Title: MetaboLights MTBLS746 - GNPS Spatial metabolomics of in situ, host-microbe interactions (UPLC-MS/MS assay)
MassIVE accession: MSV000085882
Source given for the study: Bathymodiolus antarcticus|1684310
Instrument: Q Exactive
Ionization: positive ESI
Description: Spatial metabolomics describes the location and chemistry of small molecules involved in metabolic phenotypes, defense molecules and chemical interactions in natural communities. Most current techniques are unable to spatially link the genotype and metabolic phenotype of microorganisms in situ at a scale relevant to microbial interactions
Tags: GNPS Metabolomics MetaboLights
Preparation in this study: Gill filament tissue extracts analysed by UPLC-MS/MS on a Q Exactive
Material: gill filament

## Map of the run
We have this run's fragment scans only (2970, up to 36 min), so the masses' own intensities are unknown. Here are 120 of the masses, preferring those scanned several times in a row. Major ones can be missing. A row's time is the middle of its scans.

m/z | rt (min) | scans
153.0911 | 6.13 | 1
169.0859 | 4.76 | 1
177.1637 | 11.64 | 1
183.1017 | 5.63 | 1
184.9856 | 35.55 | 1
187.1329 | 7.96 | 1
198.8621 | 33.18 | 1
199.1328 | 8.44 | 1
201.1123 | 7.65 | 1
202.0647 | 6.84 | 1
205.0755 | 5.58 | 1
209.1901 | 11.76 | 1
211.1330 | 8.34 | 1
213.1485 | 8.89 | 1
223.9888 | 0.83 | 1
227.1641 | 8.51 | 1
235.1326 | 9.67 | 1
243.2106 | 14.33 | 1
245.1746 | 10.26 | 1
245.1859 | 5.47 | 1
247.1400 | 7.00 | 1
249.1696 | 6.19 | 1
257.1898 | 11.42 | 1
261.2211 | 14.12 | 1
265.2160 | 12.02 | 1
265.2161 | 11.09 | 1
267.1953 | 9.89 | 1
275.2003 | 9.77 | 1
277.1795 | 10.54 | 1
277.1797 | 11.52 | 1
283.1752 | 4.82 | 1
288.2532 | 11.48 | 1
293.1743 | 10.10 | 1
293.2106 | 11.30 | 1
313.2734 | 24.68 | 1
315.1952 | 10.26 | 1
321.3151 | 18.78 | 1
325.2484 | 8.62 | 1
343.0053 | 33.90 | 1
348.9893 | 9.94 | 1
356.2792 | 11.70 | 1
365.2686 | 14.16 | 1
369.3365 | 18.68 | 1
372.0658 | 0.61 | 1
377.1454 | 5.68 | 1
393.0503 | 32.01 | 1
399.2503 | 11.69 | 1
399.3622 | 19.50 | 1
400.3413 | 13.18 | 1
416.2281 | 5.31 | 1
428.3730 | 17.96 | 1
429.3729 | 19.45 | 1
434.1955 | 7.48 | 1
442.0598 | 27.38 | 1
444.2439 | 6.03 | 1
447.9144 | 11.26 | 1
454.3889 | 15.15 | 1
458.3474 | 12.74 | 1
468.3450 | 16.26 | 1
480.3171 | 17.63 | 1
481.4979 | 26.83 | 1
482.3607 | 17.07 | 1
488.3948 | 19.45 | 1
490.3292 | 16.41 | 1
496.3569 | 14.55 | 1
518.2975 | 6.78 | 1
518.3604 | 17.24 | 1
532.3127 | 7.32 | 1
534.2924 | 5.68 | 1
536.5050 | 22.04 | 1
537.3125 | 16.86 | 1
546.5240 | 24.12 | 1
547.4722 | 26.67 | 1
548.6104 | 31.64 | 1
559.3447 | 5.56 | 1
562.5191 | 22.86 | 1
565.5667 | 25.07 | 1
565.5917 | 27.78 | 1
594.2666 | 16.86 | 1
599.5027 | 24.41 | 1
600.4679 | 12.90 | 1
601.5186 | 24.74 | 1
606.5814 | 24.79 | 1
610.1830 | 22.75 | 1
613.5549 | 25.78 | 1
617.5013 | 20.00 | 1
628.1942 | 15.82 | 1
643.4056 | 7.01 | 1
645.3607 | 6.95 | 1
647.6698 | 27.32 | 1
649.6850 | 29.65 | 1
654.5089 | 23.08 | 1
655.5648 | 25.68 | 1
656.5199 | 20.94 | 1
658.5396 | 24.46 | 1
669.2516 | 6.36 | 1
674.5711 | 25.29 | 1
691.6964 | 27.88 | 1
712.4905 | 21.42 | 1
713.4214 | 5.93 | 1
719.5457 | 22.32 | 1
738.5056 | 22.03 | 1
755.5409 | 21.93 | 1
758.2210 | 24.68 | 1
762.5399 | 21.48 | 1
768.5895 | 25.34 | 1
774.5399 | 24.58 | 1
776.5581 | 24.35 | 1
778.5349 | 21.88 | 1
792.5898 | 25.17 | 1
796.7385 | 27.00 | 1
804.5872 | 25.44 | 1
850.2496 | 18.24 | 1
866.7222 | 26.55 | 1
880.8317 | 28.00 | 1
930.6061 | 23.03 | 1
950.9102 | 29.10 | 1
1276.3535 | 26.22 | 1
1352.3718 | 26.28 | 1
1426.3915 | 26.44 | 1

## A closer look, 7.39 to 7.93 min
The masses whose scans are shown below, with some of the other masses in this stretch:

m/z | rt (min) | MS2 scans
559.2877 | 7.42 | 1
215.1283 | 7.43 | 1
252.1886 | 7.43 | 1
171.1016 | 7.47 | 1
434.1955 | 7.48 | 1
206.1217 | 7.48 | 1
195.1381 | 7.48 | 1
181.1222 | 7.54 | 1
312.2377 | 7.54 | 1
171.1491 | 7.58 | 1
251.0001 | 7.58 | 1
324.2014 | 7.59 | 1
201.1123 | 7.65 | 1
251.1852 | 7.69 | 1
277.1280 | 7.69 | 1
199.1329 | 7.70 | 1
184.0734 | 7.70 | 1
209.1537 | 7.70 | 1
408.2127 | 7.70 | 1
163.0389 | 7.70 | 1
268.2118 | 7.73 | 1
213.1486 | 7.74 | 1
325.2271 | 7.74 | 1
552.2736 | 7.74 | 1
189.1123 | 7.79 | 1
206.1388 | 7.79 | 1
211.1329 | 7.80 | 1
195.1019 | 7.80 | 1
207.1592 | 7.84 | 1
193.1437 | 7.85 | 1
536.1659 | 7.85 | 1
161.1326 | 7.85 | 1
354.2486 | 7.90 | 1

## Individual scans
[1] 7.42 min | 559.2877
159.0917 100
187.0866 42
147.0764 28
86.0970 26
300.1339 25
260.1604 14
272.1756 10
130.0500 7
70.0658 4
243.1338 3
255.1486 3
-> Ion formula probably C27H39N6O7+. Confidence 0.74.
Annotated peaks: m/z 300.1339 C14H16N6O2+• | m/z 272.1756 C16H22N3O+ | m/z 260.1604 C11H22N3O4+ | m/z 187.0866 C11H11N2O+ | m/z 159.0917 C10H11N2+ | m/z 147.0764 C5H11N2O3+ | m/z 130.0500 C5H8NO3+ | m/z 86.0970 C5H12N+

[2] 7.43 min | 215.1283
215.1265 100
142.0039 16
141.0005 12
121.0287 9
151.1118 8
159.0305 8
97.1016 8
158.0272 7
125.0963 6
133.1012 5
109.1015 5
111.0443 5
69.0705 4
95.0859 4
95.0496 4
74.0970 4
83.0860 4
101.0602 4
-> Losses from the precursor: CH2O2 + H2O to 151.1118, C5H8O4 to 83.0860, C6H10O4 to 69.0705. Low-mass fragments fit 151.1118 C10H15O+, 125.0963 C8H13O+, 111.0443 C6H7O2+, 109.1015 C8H13+, 101.0602 C5H9O2+, 97.1016 C7H13+, 95.0859 C7H11+, 95.0496 C6H7O+, 83.0860 C6H11+, 74.0970 C4H12N+, 69.0705 C5H9+.

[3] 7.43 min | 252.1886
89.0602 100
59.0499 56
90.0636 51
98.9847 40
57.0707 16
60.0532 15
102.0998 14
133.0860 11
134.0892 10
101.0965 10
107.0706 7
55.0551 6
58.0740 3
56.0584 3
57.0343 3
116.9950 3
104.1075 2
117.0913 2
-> Likely formula C12H26O5 ([M+H]+, ion C12H27O5+). What was isolated is the M+1 isotope of that ion. Confidence 0.91.

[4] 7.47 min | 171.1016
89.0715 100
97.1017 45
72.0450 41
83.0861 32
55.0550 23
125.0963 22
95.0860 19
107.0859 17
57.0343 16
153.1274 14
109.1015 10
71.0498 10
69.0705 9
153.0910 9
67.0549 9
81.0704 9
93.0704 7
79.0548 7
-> Likely formula C9H14O3 ([M+H]+, ion C9H15O3+). Confidence 0.73.
Annotated peaks: m/z 153.0910 C9H13O2+ (loss of H2O) | m/z 125.0963 C8H13O+ (loss of CH2O2) | m/z 109.1015 C8H13+ (loss of CH2O3) | m/z 107.0859 C8H11+ (loss of CH2O2 + H2O) | m/z 97.1017 C7H13+ (loss of C2H2O3) | m/z 95.0860 C7H11+ (loss of C2H4O3) | m/z 93.0704 C7H9+ (loss of C2H6O3) | m/z 83.0861 C6H11+ (loss of C3H4O3) | m/z 81.0704 C6H9+ (loss of C3H6O3) | m/z 79.0548 C6H7+ (loss of C3H8O3) | m/z 71.0498 C4H7O+ | m/z 69.0705 C5H9+ | m/z 67.0549 C5H7+ | m/z 57.0343 C3H5O+ | m/z 55.0550 C4H7+

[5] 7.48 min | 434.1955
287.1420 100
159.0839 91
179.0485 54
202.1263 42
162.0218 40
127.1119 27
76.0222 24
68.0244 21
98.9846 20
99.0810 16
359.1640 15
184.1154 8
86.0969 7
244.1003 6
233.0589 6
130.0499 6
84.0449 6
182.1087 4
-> Likely formula C18H31N3O7S ([M+H]+, ion C18H32N3O7S+). Confidence 0.97.
Structure candidates for C18H31N3O7S [M+H]+, most likely first: CCCCCC(=O)CCSCC(NC(=O)CCC(N)C(=O)O)C(=O)NCC(=O)O (in silico) (21%) | none of these (79%)
Annotated peaks: m/z 359.1640 C16H27N2O5S+ (loss of C2H5NO2) | m/z 244.1003 C11H18NO3S+ | m/z 202.1263 C10H20NOS+ | m/z 184.1154 C10H18NS+ | m/z 179.0485 C5H11N2O3S+ | m/z 162.0218 C5H8NO3S+ | m/z 159.0839 C8H15OS+ | m/z 130.0499 C5H8NO3+ | m/z 127.1119 C8H15O+ | m/z 99.0810 C6H11O+ | m/z 86.0969 C5H12N+ | m/z 84.0449 C4H6NO+ | m/z 76.0222 C2H6NS+

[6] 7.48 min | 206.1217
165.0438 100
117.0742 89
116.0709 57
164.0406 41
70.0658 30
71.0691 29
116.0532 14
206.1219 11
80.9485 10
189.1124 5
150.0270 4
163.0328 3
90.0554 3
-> Ion formula probably C8H17N2O4+. What was isolated is the M+1 isotope of that ion.

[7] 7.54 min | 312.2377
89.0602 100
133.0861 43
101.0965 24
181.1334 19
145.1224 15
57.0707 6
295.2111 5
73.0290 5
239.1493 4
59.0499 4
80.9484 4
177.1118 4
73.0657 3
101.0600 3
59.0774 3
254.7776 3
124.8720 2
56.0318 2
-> Likely 2-[2-[2-[2-(2-butoxyethoxy)ethoxy]ethoxy]ethoxy]ethanol, CCCCOCCOCCOCCOCCOCCO (C14H30O6, [M+NH4]+). Confidence 0.73.
Structure candidates for C14H30O6 [M+NH4]+, most likely first: 2-[2-[2-[2-(2-butoxyethoxy)ethoxy]ethoxy]ethoxy]ethanol, CCCCOCCOCCOCCOCCOCCO (73%) | none of these (27%)
Annotated peaks: m/z 239.1493 C10H23O6+ (loss of C4H11N) | m/z 145.1224 C8H17O2+ | m/z 133.0861 C6H13O3+ | m/z 101.0965 C6H13O+ | m/z 89.0602 C4H9O2+ | m/z 73.0290 C3H5O2+ | m/z 59.0499 C3H7O+ | m/z 57.0707 C4H9+

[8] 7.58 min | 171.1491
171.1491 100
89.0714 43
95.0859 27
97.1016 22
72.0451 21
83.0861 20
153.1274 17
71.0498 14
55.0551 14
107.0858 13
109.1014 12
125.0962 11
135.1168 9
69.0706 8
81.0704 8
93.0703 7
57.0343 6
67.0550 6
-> Tentatively 3-Cyclohexyl-1,1-dimethylurea, CN(C)C(=O)NC1CCCCC1 (C9H18N2O, [M+H]+). Confidence 0.54.
Structure candidates for C9H18N2O [M+H]+, most likely first: 3-Cyclohexyl-1,1-dimethylurea, CN(C)C(=O)NC1CCCCC1 (54%) | none of these (46%)
Annotated peaks: m/z 171.1491 precursor | m/z 125.0962 C8H13O+ (loss of CH6N2) | m/z 109.1014 C8H13+ (loss of CH6N2O) | m/z 107.0858 C8H11+ | m/z 97.1016 C7H13+ (loss of C2H6N2O) | m/z 95.0859 C7H11+ (loss of C2H8N2O) | m/z 93.0703 C7H9+ | m/z 89.0714 C3H9N2O+ (loss of C6H10) | m/z 83.0861 C6H11+ (loss of C3H8N2O) | m/z 81.0704 C6H9+ (loss of C3H10N2O) | m/z 72.0451 C3H6NO+ (loss of C6H13N) | m/z 71.0498 C4H7O+ | m/z 69.0706 C5H9+ | m/z 67.0550 C5H7+ | m/z 57.0343 C3H5O+ | m/z 55.0551 C4H7+

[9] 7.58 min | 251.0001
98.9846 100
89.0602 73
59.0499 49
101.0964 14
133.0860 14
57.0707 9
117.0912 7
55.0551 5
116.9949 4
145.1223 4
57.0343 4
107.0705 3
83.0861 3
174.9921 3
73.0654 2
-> Unassigned.

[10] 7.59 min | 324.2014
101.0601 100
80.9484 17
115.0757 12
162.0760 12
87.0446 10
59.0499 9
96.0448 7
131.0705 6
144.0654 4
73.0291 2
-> Ion formula probably C14H30NO7+. The call may need more than this one scan. Confidence 0.72.
Annotated peaks: m/z 162.0760 C6H12NO4+ | m/z 131.0705 C6H11O3+ | m/z 115.0757 C6H11O2+ | m/z 101.0601 C5H9O2+ | m/z 87.0446 C4H7O2+ | m/z 59.0499 C3H7O+

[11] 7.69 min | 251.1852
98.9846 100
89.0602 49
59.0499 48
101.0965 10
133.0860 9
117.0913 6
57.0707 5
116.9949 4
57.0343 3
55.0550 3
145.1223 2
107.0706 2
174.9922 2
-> Likely formula C12H26O5 ([M+H]+, ion C12H27O5+). Some main peaks are unassigned, so the spectrum may be mixed.

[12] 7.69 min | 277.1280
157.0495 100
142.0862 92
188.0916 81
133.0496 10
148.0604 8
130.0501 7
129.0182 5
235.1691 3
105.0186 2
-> Tentatively Triethyl citrate, CCOC(=O)CC(O)(CC(=O)OCC)C(=O)OCC (C12H20O7, [M+H]+). Some main peaks are unassigned, so the spectrum may be mixed.

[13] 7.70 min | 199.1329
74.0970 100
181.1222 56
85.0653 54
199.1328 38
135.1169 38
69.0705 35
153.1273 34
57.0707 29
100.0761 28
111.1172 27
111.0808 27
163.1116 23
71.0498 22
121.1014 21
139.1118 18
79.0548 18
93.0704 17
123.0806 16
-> Likely formula C11H18O3 ([M+H]+, ion C11H19O3+). Confidence 0.76.
Annotated peaks: m/z 199.1328 precursor | m/z 181.1222 C11H17O2+ (loss of H2O) | m/z 163.1116 C11H15O+ (loss of 2 H2O) | m/z 153.1273 C10H17O+ (loss of CH2O2) | m/z 139.1118 C9H15O+ (loss of C2H4O2) | m/z 135.1169 C10H15+ (loss of CH2O2 + H2O) | m/z 123.0806 C8H11O+ (loss of C3H8O2) | m/z 121.1014 C9H13+ (loss of C2H6O3) | m/z 111.1172 C8H15+ (loss of C3H4O3) | m/z 111.0808 C7H11O+ (loss of C4H8O2) | m/z 93.0704 C7H9+ | m/z 85.0653 C5H9O+ | m/z 79.0548 C6H7+ | m/z 71.0498 C4H7O+ | m/z 69.0705 C5H9+ | m/z 57.0707 C4H9+

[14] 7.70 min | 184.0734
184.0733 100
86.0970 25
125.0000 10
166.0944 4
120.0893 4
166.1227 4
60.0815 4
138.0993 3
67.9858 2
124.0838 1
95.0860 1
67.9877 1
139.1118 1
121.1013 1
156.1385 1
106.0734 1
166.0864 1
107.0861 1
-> Ion formula probably C5H15NO4P+. The call may need more than this one scan. Confidence 0.77.
Annotated peaks: m/z 184.0733 precursor | m/z 125.0000 C2H6O4P+ (loss of C3H9N) | m/z 86.0970 C5H12N+ (loss of H3PO4) | m/z 60.0815 C3H10N+

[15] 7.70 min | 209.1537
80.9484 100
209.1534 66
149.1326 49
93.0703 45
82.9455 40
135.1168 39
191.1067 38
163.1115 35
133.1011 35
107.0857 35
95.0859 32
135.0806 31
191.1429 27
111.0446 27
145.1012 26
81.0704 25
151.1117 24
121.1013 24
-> Composition C13H21O2+; not identified further. Confidence 1.00.
Structure candidates for C13H20O2 [M+H]+, most likely first: CC(=O)C=CC12OC1(C)CCCC2(C)C (19%) | none of these (81%)
Annotated peaks: m/z 209.1534 precursor | m/z 191.1429 C13H19O+ (loss of H2O) | m/z 163.1115 C11H15O+ (loss of C2H6O) | m/z 151.1117 C10H15O+ (loss of C3H6O) | m/z 149.1326 C11H17+ (loss of C2H4O2) | m/z 145.1012 C11H13+ | m/z 135.1168 C10H15+ (loss of C3H6O2) | m/z 135.0806 C9H11O+ (loss of C4H10O) | m/z 133.1011 C10H13+ (loss of C3H8O2) | m/z 121.1013 C9H13+ (loss of C4H8O2) | m/z 111.0446 C6H7O2+ (loss of C7H14) | m/z 107.0857 C8H11+ | m/z 95.0859 C7H11+ | m/z 93.0703 C7H9+ | m/z 81.0704 C6H9+

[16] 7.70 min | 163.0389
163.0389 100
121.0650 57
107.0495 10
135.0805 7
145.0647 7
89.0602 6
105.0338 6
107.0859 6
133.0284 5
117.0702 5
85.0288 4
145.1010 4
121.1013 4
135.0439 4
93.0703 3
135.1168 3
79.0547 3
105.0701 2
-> Ion formula probably C9H7O3+. The call may need more than this one scan.

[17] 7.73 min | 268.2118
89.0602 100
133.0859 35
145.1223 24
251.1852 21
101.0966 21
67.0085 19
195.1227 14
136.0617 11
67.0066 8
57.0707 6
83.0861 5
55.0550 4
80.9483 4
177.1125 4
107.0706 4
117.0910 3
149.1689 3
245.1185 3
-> Likely Tetraethyleneglycol monobutyl ether, CCCCOCCOCCOCCOCCO (C12H26O5, [M+NH4]+). Confidence 0.88.
Structure candidates for C12H26O5 [M+NH4]+, most likely first: Tetraethyleneglycol monobutyl ether, CCCCOCCOCCOCCOCCO (88%) | none of these (12%)
Annotated peaks: m/z 251.1852 C12H27O5+ (loss of NH3) | m/z 195.1227 C8H19O5+ (loss of C4H11N) | m/z 145.1223 C8H17O2+ | m/z 133.0859 C6H13O3+ | m/z 101.0966 C6H13O+ | m/z 89.0602 C4H9O2+ | m/z 83.0861 C6H11+ | m/z 57.0707 C4H9+ | m/z 55.0550 C4H7+

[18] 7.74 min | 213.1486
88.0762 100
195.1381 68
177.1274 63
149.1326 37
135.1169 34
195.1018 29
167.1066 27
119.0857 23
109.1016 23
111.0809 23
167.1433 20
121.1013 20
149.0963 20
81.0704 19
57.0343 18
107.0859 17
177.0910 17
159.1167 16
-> Likely formula C12H20O3 ([M+H]+, ion C12H21O3+). Confidence 0.85.
Annotated peaks: m/z 195.1381 C12H19O2+ (loss of H2O) | m/z 177.1274 C12H17O+ (loss of 2 H2O) | m/z 167.1433 C11H19O+ (loss of CH2O2) | m/z 167.1066 C10H15O2+ (loss of C2H6O) | m/z 159.1167 C12H15+ (loss of 3 H2O) | m/z 149.1326 C11H17+ (loss of CH2O2 + H2O) | m/z 149.0963 C10H13O+ | m/z 135.1169 C10H15+ (loss of C2H6O3) | m/z 121.1013 C9H13+ (loss of C3H8O3) | m/z 119.0857 C9H11+ | m/z 111.0809 C7H11O+ | m/z 109.1016 C8H13+ | m/z 107.0859 C8H11+ | m/z 81.0704 C6H9+ | m/z 57.0343 C3H5O+

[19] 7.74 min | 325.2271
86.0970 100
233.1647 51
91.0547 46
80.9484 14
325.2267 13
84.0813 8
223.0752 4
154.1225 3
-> Likely Denatonium, CC[N+](CC)(CC(=O)Nc1c(C)cccc1C)Cc1ccccc1 (C21H29N2O, [M]+). Confidence 0.90.
Structure candidates for C21H29N2O [M]+, most likely first: Denatonium, CC[N+](CC)(CC(=O)Nc1c(C)cccc1C)Cc1ccccc1 (90%) | none of these (10%)
Annotated peaks: m/z 325.2267 precursor | m/z 233.1647 C14H21N2O+ (loss of C7H8) | m/z 91.0547 C7H7+ benzyl/tropylium | m/z 86.0970 C5H12N+ | m/z 84.0813 C5H10N+

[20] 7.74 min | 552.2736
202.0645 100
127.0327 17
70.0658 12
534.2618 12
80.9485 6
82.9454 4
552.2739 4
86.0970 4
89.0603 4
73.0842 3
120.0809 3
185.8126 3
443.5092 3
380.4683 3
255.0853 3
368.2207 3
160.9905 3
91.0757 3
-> Tentative formulas, best first: C27H42N3O7S+ 0.71. If right, neutral C27H41N3O7S, [M+H]+. If C27H42N3O7S+: assigned ions: 202.0645 C7H12N3O2S+, 127.0327 C5H7N2S+, 70.0658 C4H8N+.

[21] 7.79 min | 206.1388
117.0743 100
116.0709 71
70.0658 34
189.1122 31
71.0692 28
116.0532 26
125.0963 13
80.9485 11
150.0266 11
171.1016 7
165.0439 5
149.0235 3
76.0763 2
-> Composition C9H20NO4+; not identified further.

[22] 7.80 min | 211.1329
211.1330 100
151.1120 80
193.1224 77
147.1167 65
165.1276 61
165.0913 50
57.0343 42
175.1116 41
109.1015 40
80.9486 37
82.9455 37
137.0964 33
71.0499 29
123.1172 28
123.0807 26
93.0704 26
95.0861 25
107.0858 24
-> Likely formula C12H18O3 ([M+H]+, ion C12H19O3+). Confidence 0.81.
Annotated peaks: m/z 211.1330 precursor | m/z 193.1224 C12H17O2+ (loss of H2O) | m/z 175.1116 C12H15O+ (loss of 2 H2O) | m/z 165.1276 C11H17O+ (loss of CH2O2) | m/z 165.0913 C10H13O2+ (loss of C2H6O) | m/z 151.1120 C10H15O+ (loss of C2H4O2) | m/z 147.1167 C11H15+ (loss of CH2O2 + H2O) | m/z 137.0964 C9H13O+ (loss of C3H6O2) | m/z 123.1172 C9H15+ (loss of C3H4O3) | m/z 123.0807 C8H11O+ (loss of C4H8O2) | m/z 109.1015 C8H13+ | m/z 107.0858 C8H11+ | m/z 95.0861 C7H11+ | m/z 93.0704 C7H9+ | m/z 71.0499 C4H7O+ | m/z 57.0343 C3H5O+

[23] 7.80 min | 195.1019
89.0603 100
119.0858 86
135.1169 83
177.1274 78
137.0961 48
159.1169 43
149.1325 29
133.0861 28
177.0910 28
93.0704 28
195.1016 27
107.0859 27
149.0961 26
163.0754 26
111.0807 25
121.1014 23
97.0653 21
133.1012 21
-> Likely formula C11H14O3 ([M+H]+, ion C11H15O3+). Confidence 0.87.
Annotated peaks: m/z 195.1016 precursor | m/z 177.0910 C11H13O2+ (loss of H2O) | m/z 163.0754 C10H11O2+ (loss of CH4O) | m/z 149.0961 C10H13O+ (loss of CH2O2) | m/z 137.0961 C9H13O+ (loss of C2H2O2) | m/z 133.1012 C10H13+ (loss of CH2O3) | m/z 121.1014 C9H13+ (loss of C2H2O3) | m/z 119.0858 C9H11+ (loss of C2H4O3) | m/z 111.0807 C7H11O+ (loss of C4H4O2) | m/z 107.0859 C8H11+ (loss of C3H4O3) | m/z 97.0653 C6H9O+ (loss of C5H6O2) | m/z 93.0704 C7H9+

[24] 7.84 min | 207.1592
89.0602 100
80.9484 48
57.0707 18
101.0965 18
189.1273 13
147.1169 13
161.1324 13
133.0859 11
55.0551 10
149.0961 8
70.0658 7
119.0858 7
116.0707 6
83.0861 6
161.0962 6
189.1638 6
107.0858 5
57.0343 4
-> [M+H]+ of C10H22O4; probably Triethylene glycol monobutyl ether, CCCCOCCOCCOCCO or a near isomer. Confidence 0.73.
Structure candidates for C10H22O4 [M+H]+, most likely first: Triethylene glycol monobutyl ether, CCCCOCCOCCOCCO (18%) | none of these (82%)
Annotated peaks: m/z 133.0859 C6H13O3+ (loss of C4H10O) | m/z 119.0858 C9H11+ | m/z 107.0858 C8H11+ | m/z 101.0965 C6H13O+ | m/z 89.0602 C4H9O2+ | m/z 83.0861 C6H11+ | m/z 57.0707 C4H9+ | m/z 57.0343 C3H5O+ | m/z 55.0551 C4H7+

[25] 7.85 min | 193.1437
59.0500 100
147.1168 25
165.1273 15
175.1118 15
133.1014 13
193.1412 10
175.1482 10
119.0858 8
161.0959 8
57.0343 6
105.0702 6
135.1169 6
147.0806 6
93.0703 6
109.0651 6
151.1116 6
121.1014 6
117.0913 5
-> Likely formula C9H20O4 ([M+H]+, ion C9H21O4+). A better scan would help confirm this. Confidence 0.91.
Structure candidates for C9H20O4 [M+H]+, most likely first: 2-[2-(2-hydroxypropoxy)propoxy]propan-1-ol, CC(O)COC(C)COC(C)CO (30%) | 3-[3-(3-hydroxypropoxy)propoxy]propan-1-ol, OCCCOCCCOCCCO (6%) | none of these (64%)
Annotated peaks: m/z 121.1014 C9H13+ | m/z 117.0913 C6H13O2+ (loss of C3H8O2) | m/z 109.0651 C7H9O+ | m/z 105.0702 C8H9+ | m/z 93.0703 C7H9+ | m/z 59.0500 C3H7O+ | m/z 57.0343 C3H5O+

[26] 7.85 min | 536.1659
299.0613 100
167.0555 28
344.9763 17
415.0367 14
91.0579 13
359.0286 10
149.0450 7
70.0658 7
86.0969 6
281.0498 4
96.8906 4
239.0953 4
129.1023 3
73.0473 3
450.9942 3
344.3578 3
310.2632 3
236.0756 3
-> Reads as siloxane background ion. Confidence 0.95.

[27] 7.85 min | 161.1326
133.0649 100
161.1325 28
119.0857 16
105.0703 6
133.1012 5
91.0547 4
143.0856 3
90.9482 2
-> Composition C12H17+; not identified further.

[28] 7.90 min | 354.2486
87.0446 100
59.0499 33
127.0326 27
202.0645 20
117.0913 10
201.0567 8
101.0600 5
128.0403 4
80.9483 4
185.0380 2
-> Ion formula probably C16H36NO7+. A better scan would help confirm this. Confidence 0.81.
Annotated peaks: m/z 117.0913 C6H13O2+ | m/z 101.0600 C5H9O2+ | m/z 87.0446 C4H7O2+ | m/z 59.0499 C3H7O+

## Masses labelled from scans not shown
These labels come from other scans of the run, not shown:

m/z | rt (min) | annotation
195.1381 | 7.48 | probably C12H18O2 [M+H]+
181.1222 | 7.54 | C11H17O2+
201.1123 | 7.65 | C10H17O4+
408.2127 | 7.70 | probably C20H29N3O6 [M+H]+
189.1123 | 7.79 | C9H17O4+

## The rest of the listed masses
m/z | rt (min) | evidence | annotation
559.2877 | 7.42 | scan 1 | tentatively C27H39N6O7+
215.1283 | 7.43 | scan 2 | no label
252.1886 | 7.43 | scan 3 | perhaps an isotope peak of C12H27O5+
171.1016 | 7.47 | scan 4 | probably C9H14O3 [M+H]+
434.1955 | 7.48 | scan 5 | probably C18H31N3O7S [M+H]+
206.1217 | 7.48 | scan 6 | perhaps an isotope peak of C8H17N2O4+
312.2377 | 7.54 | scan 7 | likely 2-[2-[2-[2-(2-butoxyethoxy)ethoxy]ethoxy]ethoxy]ethanol, C14H30O6 [M+NH4]+, usually a lab contaminant
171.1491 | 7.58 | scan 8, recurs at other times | tentatively 3-Cyclohexyl-1,1-dimethylurea, C9H18N2O [M+H]+ (perhaps background, or a peak's tail)
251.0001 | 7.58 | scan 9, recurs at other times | no label (perhaps background, or a peak's tail)
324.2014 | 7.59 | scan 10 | tentatively C14H30NO7+
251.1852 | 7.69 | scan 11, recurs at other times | probably C12H26O5 [M+H]+ (the spectrum may be mixed) (perhaps background, or a peak's tail)
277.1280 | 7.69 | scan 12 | tentatively Triethyl citrate, C12H20O7 [M+H]+ (the spectrum may be mixed), usually a lab contaminant
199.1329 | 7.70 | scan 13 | probably C11H18O3 [M+H]+
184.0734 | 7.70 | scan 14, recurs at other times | tentatively C5H15NO4P+ (perhaps background, or a peak's tail)
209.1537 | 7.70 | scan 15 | C13H21O2+
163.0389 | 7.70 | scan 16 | tentatively C9H7O3+
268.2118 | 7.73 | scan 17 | likely Tetraethyleneglycol monobutyl ether, C12H26O5 [M+NH4]+, usually a lab contaminant
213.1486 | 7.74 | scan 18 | probably C12H20O3 [M+H]+
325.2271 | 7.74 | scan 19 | likely Denatonium, C21H29N2O [M]+, usually a lab contaminant
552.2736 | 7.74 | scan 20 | no label
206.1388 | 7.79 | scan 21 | probably C9H20NO4+
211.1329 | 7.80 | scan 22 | probably C12H18O3 [M+H]+
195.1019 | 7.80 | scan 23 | probably C11H14O3 [M+H]+
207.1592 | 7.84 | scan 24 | likely Triethylene glycol monobutyl ether or an isomer, C10H22O4 [M+H]+, usually a lab contaminant
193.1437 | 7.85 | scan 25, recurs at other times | probably C9H20O4 [M+H]+ (perhaps background, or a peak's tail)
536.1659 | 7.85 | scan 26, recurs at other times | probably a siloxane background ion (perhaps background, or a peak's tail)
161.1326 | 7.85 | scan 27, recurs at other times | probably C12H17+ (perhaps background, or a peak's tail)
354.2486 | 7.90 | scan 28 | tentatively C16H36NO7+